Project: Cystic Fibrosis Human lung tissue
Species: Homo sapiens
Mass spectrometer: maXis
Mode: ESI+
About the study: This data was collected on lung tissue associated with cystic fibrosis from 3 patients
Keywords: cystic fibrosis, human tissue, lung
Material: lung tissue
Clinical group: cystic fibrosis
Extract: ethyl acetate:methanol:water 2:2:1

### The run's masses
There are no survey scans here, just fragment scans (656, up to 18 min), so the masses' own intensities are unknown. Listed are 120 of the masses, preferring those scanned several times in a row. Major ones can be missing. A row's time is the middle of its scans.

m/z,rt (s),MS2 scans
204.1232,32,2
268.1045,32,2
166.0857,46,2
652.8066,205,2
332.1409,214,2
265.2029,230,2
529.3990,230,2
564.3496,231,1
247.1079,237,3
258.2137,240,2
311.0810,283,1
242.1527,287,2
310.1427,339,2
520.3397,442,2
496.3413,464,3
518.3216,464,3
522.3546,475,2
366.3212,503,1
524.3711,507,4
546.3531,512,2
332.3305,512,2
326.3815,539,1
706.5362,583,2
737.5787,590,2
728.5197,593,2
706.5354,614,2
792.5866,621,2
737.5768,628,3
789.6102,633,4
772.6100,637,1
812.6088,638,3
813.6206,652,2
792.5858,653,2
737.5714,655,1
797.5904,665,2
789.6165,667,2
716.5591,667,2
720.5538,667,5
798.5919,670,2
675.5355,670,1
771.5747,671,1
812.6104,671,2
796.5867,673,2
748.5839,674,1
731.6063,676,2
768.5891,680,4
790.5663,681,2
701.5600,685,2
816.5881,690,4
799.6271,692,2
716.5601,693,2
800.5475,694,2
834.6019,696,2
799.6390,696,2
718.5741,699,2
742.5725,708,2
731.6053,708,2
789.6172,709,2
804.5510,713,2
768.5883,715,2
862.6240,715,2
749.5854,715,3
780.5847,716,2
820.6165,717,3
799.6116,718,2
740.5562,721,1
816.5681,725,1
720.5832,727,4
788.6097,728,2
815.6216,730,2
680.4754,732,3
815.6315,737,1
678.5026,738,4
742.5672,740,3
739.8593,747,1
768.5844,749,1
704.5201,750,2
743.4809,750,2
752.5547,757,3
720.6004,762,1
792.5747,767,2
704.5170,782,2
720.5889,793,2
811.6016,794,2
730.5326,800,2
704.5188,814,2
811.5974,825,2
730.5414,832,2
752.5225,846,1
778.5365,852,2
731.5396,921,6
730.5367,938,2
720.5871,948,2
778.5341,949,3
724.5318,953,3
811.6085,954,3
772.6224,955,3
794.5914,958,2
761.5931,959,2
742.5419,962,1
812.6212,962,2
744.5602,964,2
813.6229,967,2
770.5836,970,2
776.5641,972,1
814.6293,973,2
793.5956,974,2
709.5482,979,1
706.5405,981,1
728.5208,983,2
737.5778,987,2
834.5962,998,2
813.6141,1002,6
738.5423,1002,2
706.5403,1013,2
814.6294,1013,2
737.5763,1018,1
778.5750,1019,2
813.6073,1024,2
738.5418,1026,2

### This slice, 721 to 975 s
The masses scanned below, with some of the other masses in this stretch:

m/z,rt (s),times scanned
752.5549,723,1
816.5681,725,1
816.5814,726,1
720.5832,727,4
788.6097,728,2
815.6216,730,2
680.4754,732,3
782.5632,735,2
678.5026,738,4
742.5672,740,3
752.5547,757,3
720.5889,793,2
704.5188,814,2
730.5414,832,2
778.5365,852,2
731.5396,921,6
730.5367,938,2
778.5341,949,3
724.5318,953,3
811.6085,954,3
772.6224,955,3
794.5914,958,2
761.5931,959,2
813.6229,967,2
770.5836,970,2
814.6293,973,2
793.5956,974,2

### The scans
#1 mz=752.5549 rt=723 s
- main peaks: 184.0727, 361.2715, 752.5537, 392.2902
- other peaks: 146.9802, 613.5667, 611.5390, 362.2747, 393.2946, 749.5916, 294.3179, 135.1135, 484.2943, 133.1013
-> Ion formula probably C43H79NO7P+. A better scan would help confirm this.
Peak formulas, by exact mass:
133.1013 C10H13+
361.2715 C23H37O3+
611.5390 C41H71O3+
752.5537 precursor

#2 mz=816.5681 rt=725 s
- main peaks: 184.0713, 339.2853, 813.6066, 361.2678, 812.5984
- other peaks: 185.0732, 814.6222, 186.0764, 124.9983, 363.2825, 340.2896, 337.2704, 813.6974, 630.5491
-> Ion formula probably C44H83NO10P+. A better scan would help confirm this.
Peak formulas, by exact mass:
337.2704 C21H37O3+
339.2853 C21H39O3+

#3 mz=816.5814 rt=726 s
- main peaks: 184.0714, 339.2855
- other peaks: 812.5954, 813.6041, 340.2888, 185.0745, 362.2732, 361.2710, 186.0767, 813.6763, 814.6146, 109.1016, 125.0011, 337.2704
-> Ion formula probably C44H83NO10P+. A better scan would help confirm this.
Peak formulas, by exact mass:
109.1016 C8H13+
337.2704 C21H37O3+
339.2855 C21H39O3+
361.2710 C23H37O3+

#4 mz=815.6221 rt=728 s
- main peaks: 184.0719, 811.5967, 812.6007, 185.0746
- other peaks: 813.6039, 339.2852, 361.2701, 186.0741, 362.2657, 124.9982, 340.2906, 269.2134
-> Ion formula probably C45H88N2O8P+.

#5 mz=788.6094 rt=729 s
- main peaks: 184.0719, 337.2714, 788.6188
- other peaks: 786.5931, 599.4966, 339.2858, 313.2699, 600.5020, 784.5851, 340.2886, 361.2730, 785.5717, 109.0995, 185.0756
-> Ion formula probably C44H87NO8P+.
Peak formulas, by exact mass:
109.0995 C8H13+
313.2699 C19H37O3+
337.2714 C21H37O3+
339.2858 C21H39O3+
361.2730 C23H37O3+
788.6188 precursor

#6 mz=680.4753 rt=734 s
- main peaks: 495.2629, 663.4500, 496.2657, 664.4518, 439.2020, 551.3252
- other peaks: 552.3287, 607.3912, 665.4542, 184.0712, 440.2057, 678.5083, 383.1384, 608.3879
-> Ion formula probably C42H67NO4P+.
Peak formulas, by exact mass:
383.1384 C22H24O4P+
439.2020 C26H32O4P+
495.2629 C30H40O4P+
551.3252 C34H48O4P+
607.3912 C38H56O4P+
608.3879 C37H55NO4P+
663.4500 C42H64O4P+
664.4518 C41H63NO4P+

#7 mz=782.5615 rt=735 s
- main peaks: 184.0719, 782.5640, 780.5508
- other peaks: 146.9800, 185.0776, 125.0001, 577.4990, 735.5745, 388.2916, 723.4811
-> Likely the lipid PC 36:5 (C44H78NO8P, [M+H]+). The selected precursor is its M+2 isotope peak.

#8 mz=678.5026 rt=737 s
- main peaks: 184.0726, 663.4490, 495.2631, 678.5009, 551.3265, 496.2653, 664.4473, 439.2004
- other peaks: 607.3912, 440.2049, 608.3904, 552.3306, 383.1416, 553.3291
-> Likely the lipid PC 28:0 (C36H72NO8P, [M+H]+). Much of the strong signal is not assigned to this ion.

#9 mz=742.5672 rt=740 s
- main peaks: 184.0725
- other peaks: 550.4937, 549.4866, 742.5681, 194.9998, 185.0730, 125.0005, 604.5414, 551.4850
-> Tentative formulas, best first: C40H82NNaO7P+, score 0.22. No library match.

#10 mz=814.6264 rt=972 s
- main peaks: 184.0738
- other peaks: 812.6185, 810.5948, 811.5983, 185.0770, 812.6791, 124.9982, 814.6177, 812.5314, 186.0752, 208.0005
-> C46H89NO8P+; most likely C46H88NO8P as [M+H]+. No structure assigned. Likely class: Glycerophospholipids.
Peak formulas, by exact mass:
186.0752 C8H12NO4+

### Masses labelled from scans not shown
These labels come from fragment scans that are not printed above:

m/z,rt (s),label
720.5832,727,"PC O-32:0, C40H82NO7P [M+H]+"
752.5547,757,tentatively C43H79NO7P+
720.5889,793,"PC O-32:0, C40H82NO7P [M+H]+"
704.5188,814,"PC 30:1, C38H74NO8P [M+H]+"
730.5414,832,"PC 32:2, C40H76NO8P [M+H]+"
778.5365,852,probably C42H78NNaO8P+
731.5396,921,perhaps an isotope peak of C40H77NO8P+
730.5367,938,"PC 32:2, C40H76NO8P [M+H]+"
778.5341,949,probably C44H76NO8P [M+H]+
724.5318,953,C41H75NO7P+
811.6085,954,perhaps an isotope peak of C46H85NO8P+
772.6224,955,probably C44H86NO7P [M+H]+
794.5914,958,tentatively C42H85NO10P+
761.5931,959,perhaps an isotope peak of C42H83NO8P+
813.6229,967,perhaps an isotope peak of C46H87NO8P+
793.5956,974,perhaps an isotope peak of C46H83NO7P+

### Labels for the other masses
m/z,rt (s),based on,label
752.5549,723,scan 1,tentatively C43H79NO7P+
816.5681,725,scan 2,tentatively C44H83NO10P+
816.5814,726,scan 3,tentatively C44H83NO10P+
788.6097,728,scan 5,tentatively C44H87NO8P+
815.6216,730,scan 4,tentatively C45H88N2O8P+
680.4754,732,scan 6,tentatively C42H67NO4P+
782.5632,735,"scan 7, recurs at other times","perhaps an isotope peak of C44H79NO8P+ (perhaps background, or a peak's tail)"
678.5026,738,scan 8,"likely PC 28:0, C36H72NO8P [M+H]+ (the spectrum may be mixed)"
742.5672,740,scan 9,no label
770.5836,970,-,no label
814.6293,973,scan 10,probably C46H88NO8P [M+H]+